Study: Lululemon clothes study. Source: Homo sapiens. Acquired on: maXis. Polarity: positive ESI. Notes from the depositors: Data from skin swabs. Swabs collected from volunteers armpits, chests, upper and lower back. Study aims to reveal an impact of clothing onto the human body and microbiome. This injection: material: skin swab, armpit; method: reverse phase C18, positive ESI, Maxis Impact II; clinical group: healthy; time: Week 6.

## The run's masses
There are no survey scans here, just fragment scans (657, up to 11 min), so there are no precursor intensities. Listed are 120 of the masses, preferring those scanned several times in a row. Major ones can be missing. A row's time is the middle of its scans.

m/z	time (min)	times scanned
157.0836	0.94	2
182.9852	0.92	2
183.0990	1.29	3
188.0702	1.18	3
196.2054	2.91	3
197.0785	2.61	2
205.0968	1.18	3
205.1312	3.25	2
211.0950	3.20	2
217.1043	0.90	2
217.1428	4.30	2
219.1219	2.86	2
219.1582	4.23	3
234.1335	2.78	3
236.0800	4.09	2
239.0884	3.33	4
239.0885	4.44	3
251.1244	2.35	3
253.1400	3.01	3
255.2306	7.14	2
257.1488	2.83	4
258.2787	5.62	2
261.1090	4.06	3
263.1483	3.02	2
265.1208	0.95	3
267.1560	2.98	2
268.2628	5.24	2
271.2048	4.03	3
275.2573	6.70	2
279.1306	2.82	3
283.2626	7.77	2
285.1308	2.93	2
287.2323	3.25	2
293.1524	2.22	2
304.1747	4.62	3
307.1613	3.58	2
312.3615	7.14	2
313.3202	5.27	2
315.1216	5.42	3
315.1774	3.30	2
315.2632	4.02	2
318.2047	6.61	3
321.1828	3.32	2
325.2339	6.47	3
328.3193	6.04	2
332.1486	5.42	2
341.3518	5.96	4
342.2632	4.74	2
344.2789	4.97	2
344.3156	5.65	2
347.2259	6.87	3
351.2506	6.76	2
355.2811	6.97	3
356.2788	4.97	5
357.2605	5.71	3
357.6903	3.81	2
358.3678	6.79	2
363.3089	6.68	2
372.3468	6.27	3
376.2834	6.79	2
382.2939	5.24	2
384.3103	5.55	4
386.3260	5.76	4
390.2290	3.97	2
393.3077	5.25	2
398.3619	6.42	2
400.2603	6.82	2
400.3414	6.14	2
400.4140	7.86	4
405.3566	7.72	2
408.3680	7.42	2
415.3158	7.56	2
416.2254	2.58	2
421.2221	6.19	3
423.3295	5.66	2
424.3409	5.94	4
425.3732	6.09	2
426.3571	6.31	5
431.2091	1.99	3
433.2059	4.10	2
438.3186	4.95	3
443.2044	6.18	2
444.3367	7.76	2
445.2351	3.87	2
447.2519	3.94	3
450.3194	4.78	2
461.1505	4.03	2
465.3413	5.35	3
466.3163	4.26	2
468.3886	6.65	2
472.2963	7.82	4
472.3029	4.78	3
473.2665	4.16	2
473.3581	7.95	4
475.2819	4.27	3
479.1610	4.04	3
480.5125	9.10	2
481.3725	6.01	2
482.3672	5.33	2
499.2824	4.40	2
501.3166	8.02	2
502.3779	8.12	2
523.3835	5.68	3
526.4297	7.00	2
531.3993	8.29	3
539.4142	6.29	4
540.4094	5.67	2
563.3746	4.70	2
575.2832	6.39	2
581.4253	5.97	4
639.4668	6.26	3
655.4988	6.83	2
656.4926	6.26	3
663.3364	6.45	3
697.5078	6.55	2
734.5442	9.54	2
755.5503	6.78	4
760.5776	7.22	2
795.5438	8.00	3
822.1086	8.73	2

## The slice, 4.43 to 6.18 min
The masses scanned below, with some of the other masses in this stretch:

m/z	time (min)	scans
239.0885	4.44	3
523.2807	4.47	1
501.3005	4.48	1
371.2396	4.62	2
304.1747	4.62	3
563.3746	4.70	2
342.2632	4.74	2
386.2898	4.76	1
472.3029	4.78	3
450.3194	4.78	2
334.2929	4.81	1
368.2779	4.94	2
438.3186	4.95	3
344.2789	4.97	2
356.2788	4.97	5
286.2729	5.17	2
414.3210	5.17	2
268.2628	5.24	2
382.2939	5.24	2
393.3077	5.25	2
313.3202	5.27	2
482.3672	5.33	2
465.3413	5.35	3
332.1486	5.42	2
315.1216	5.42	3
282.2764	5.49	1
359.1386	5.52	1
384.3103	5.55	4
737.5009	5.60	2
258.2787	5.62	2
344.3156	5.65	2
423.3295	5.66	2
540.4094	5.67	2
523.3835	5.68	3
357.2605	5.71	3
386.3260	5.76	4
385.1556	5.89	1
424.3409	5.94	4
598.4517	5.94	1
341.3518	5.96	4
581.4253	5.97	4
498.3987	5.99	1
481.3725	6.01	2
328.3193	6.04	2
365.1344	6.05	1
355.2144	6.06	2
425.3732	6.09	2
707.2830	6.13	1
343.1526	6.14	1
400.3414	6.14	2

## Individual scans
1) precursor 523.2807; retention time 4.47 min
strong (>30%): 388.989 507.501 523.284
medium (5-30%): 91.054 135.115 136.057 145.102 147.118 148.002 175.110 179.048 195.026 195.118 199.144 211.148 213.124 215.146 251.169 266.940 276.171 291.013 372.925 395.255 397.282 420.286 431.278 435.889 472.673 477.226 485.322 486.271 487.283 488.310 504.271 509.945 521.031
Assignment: Best ion formula, uncertain: C25H44N2NaO6S+. Another ion of the same compound would help confirm this.
Fragment ions:
  91.054 C7H7+
  145.102 C11H13+
  215.146 C12H23OS+
  251.169 C12H27O3S+
  477.226 C24H38NaO6S+ loss of CH6N2
  523.284 C25H44N2NaO6S+ precursor

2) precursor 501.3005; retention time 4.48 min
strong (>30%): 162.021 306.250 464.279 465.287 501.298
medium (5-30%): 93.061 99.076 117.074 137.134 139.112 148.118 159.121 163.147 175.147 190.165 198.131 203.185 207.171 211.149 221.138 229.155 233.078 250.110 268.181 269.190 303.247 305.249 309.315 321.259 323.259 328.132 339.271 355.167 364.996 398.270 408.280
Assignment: Best ion formula, uncertain: C25H45N2O6S+. A better scan would help confirm this.
Structure candidates for C25H44N2O6S [M+H]+, most likely first:
  26% CCCCCCCCCCC=CC=CC(SCC(N)C(=O)NCC(=O)O)C(O)CCCC(=O)O
  74% something else
Fragment ions:
  117.074 C6H13S+
  137.134 C10H17+
  139.112 C9H15O+
  159.121 C9H19S+
  162.021 C5H8NO3S+
  163.147 C12H19+
  175.147 C13H19+
  198.131 C11H20NS+
  203.185 C12H27S+
  207.171 C9H23N2O3+
  211.149 C16H19+
  229.155 C11H21N2O3+
  269.190 C19H25O+
  303.247 C16H35N2OS+
  306.250 C16H36NO2S+
  309.315 C21H41O+
  323.259 C20H35O3+
  355.167 C17H27N2O4S+
  408.280 C20H42NO5S+ loss of C5H3NO
  501.298 C25H45N2O6S+ precursor

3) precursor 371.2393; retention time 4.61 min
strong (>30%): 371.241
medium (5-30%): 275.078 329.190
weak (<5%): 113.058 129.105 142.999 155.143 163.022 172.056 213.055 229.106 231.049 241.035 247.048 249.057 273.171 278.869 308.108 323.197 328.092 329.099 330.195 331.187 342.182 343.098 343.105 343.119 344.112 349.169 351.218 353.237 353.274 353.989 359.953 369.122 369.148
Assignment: Best ion formula, uncertain: C18H36NaO6+. Another ion of the same compound would help confirm this.

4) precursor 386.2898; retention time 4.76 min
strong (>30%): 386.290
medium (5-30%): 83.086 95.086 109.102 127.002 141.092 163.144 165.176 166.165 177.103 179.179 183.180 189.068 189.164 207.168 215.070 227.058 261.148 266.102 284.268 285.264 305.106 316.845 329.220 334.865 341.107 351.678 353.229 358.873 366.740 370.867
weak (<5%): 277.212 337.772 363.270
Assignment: Best ion formula, uncertain: C21H40NO5+.

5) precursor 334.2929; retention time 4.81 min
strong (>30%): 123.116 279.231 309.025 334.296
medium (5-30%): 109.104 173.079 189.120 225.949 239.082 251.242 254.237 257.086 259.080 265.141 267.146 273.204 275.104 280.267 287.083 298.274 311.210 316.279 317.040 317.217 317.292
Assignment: Best ion formula, uncertain: C18H40NO4+. Another ion of the same compound would help confirm this. Some main peaks are unassigned, so the spectrum may be mixed.

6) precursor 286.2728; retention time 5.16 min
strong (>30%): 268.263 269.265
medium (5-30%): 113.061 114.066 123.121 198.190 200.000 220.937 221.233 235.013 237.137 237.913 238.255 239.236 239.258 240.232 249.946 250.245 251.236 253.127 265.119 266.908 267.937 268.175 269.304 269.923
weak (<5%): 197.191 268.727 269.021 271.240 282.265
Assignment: Ion C17H36NO2+, likely [M+H]+ of C17H35NO2; structure open.
Fragment ions:
  113.061 C6H9O2+
  197.191 C13H25O+ loss of C4H11NO
  238.255 C16H32N+ loss of CH4O2
  239.236 C16H31O+ loss of CH5NO
  240.232 C15H30NO+ loss of C2H6O
  251.236 C17H31O+ loss of H2O + NH3
  268.263 C17H34NO+ loss of H2O

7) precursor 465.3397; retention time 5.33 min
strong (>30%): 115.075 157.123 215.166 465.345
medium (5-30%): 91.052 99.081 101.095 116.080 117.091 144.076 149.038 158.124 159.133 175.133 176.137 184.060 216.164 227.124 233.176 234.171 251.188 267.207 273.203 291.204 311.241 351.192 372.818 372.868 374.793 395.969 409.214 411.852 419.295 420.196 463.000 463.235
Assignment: Best ion formula, uncertain: C24H49O8+. A better scan would help confirm this.
Fragment ions:
  91.052 C7H7+
  99.081 C6H11O+
  101.095 C6H13O+
  115.075 C6H11O2+
  117.091 C6H13O2+
  157.123 C9H17O2+
  175.133 C9H19O3+
  215.166 C12H23O3+
  233.176 C12H25O4+
  251.188 C12H27O5+
  273.203 C15H29O4+
  465.345 C24H49O8+ precursor

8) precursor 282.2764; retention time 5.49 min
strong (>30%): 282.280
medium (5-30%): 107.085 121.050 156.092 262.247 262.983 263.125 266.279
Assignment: Best ion formula, uncertain: C18H36NO+. A better scan would help confirm this.

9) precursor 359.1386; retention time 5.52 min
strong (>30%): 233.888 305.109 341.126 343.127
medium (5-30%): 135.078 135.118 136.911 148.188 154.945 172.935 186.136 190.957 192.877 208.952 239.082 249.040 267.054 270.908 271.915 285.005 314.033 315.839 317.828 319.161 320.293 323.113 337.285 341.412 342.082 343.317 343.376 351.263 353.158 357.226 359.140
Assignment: Precursor loses H2O to 341.126, 3 H2O to 305.109. Small ions: 135.118 C10H15+.

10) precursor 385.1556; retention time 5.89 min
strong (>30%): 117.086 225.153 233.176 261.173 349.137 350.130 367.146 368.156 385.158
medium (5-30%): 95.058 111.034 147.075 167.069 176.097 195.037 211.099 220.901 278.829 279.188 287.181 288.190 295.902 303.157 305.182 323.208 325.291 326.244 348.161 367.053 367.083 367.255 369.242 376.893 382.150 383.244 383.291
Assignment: Precursor loses H2O to 367.146, 2 H2O to 349.137, H3PO4 to 287.181. Small ions: 147.075 C5H11N2O3+.

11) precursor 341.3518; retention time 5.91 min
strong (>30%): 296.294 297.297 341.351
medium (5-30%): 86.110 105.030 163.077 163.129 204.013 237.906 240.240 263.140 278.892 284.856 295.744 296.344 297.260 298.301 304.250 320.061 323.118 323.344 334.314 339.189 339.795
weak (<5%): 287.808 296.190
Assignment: Ion formula C21H45N2O+; adduct and structure open. A better scan would help confirm this.

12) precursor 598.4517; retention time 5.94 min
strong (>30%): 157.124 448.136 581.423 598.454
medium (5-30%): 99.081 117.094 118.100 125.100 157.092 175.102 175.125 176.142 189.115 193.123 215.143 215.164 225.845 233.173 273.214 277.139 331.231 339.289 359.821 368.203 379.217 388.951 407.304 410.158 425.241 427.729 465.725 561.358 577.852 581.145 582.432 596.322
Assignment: Ion formula C30H64NO10+; adduct and structure open. A better scan would help confirm this.

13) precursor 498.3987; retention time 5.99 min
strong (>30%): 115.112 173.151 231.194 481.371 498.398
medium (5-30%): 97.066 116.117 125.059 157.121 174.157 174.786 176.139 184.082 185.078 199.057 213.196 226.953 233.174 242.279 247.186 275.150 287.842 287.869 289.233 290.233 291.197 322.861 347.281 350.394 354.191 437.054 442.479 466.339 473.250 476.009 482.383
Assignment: Ion formula C25H56NO8+; adduct and structure open. A better scan would help confirm this. Some main peaks are unassigned, so the spectrum may be mixed.

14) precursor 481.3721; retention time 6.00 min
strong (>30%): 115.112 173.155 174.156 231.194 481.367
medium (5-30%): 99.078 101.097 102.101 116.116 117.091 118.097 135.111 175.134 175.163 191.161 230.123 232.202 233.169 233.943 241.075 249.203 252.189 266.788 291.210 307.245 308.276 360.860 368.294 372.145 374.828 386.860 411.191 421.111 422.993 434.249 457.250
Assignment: Ion C25H53O8+, likely [M+H]+ of C25H52O8; structure open. A better scan would help confirm this.
Structure candidates for C25H52O8 [M+H]+, most likely first:
  14% CCCCOCC(C)OCC(C)OCC(C)OCC(C)OCC(C)OCC(C)OCC(C)O
  13% CC(C)COC(C)COC(C)COC(C)COC(C)COC(C)COC(C)COC(C)CO
  5% CCCCOC(C)COC(C)COC(C)COC(C)COC(C)COC(C)COC(C)CO
  4% CCC(C)OCC(C)OCC(C)OCC(C)OCC(C)OCC(C)OCC(C)OCC(C)O
  64% something else
Fragment ions:
  101.097 C6H13O+
  115.112 C7H15O+
  117.091 C6H13O2+
  173.155 C10H21O2+
  175.134 C9H19O3+
  231.194 C13H27O3+
  249.203 C13H29O4+
  307.245 C16H35O5+

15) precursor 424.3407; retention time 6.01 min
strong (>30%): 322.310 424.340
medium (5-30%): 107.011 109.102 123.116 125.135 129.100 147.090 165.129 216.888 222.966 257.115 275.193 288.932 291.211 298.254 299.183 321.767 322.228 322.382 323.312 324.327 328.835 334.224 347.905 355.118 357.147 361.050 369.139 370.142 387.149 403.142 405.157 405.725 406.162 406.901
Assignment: Tentative formulas, best first: C25H46NO4+, score 0.21.

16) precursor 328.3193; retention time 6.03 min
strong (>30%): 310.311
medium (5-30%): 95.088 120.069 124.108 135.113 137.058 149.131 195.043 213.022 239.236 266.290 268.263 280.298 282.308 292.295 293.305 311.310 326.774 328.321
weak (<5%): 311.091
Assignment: Best ion formula, uncertain: C20H42NO2+.
Structure candidates for C20H41NO2 [M+H]+, most likely first:
  12% N,N-Dimethylsphingosine, CCCCCCCCCCCCCC=CC(O)C(CO)N(C)C
  3% 2-(methylamino)nonadec-4-ene-1,3-diol, CCCCCCCCCCCCCCC=CC(O)C(CO)NC
  85% something else
Fragment ions:
  239.236 C16H31O+ loss of C4H11NO
  268.263 C17H34NO+ loss of C3H8O
  280.298 C19H38N+ loss of CH4O2
  310.311 C20H40NO+ loss of H2O
  328.321 C20H42NO2+ precursor

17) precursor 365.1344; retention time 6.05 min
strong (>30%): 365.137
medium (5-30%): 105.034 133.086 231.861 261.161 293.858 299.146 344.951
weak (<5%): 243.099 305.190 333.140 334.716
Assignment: Ion formula C20H22NaO5+; adduct and structure open. Another ion of the same compound would help confirm this.

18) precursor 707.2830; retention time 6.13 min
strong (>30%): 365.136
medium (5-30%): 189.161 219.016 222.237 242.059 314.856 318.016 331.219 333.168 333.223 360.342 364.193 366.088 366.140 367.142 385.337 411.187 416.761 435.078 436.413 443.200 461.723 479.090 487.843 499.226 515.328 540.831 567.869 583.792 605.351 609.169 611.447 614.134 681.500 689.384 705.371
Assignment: Likely Di(propylene glycol) dibenzoate, CC(COCC(C)OC(=O)c1ccccc1)OC(=O)c1ccccc1 or a close isomer (C20H22O5, [2M+Na]+). Likely class: Benzene and substituted derivatives. Another ion of the same compound would help confirm this.
Fragment ions:
  219.016 C7H7O8+
  479.090 C23H20NaO10+
  609.169 C33H30NaO10+ loss of C7H14

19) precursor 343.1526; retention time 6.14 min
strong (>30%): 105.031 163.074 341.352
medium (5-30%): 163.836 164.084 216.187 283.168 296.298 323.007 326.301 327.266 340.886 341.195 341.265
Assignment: Appears at about the same time as scan 18, and together they fit one molecule, C20H22O5, as [2M+Na]+ there and [M+H]+ here. Likely Di(propylene glycol) dibenzoate, CC(COCC(C)OC(=O)c1ccccc1)OC(=O)c1ccccc1 or a close isomer (C20H22O5, [M+H]+). Some main peaks are unassigned, so the spectrum may be mixed.

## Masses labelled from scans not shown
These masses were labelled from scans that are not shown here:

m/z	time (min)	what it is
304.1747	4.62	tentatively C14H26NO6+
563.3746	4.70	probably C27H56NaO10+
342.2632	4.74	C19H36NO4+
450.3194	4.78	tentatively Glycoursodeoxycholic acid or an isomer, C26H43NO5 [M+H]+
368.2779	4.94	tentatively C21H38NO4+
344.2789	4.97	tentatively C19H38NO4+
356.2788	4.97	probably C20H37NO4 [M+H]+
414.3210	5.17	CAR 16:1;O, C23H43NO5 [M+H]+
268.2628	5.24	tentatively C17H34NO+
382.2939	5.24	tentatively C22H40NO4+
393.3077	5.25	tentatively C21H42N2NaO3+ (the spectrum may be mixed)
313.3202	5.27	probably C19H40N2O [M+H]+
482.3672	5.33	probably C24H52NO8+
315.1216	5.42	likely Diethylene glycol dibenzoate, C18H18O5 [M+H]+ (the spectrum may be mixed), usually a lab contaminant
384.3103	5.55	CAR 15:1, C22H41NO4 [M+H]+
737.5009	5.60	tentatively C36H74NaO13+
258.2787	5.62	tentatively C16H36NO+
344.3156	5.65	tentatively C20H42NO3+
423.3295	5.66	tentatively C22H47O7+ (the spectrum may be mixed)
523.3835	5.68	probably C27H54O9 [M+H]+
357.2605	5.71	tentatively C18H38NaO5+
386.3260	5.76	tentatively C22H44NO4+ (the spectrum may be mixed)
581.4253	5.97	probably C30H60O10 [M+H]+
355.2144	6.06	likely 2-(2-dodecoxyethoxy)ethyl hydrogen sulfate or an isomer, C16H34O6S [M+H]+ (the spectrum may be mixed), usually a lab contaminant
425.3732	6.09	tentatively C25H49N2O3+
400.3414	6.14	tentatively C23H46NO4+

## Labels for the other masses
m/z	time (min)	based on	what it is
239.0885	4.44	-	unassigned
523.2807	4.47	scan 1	tentatively C25H44N2NaO6S+
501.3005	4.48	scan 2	tentatively C25H45N2O6S+
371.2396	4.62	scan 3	tentatively C18H36NaO6+
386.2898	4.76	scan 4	tentatively C21H40NO5+
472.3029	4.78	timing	probably [M+Na]+ of the molecule that gives 450.3194 (tentatively Glycoursodeoxycholic acid or an isomer)
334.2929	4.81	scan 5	tentatively C18H40NO4+ (the spectrum may be mixed)
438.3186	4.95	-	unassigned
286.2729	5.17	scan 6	probably C17H35NO2 [M+H]+
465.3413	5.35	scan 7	tentatively C24H49O8+
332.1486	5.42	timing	probably [M+NH4]+ of the molecule that gives 315.1216 (likely Diethylene glycol dibenzoate), usually a lab contaminant
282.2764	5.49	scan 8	tentatively C18H36NO+
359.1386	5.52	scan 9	unassigned
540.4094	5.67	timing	probably [M+NH4]+ of the molecule that gives 523.3835 (C27H54O9)
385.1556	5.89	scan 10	unassigned
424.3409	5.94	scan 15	unassigned
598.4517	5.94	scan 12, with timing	probably [M+NH4]+ of the molecule that gives 581.4253 (C30H60O10)
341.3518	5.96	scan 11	probably C21H45N2O+
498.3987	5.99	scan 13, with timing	probably [M+NH4]+ of the molecule that gives 481.3725 (C25H52O8)
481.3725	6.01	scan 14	probably C25H52O8 [M+H]+
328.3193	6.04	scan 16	tentatively C20H42NO2+
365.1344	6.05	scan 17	probably C20H22NaO5+
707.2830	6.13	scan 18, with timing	probably [2M+Na]+ of the molecule that gives 343.1526 (likely Di(propylene glycol) dibenzoate or an isomer), usually a lab contaminant
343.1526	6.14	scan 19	likely Di(propylene glycol) dibenzoate or an isomer, C20H22O5 [M+H]+ (the spectrum may be mixed), usually a lab contaminant

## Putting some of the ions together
- At 4.78 min, 2 masses probably come from one molecule, tentatively Glycoursodeoxycholic acid or an isomer (C26H43NO5): 450.3194 [M+H]+ and 472.3029 [M+Na]+.
- At 5.42 min, 2 masses probably come from one molecule, likely Diethylene glycol dibenzoate (C18H18O5), usually a lab contaminant: 315.1216 [M+H]+ and 332.1486 [M+NH4]+.
- At 5.68 min, 2 masses probably come from one molecule, C27H54O9: 523.3835 [M+H]+ and 540.4094 [M+NH4]+.
- At 5.97 min, 2 masses probably come from one molecule, C30H60O10: 581.4253 [M+H]+ and 598.4517 [M+NH4]+.
- At 6.01 min, 2 masses probably come from one molecule, C25H52O8: 481.3725 [M+H]+ and 498.3987 [M+NH4]+.
- At 6.14 min, 2 masses probably come from one molecule, likely Di(propylene glycol) dibenzoate or an isomer (C20H22O5), usually a lab contaminant: 343.1526 [M+H]+ and 707.2830 [2M+Na]+.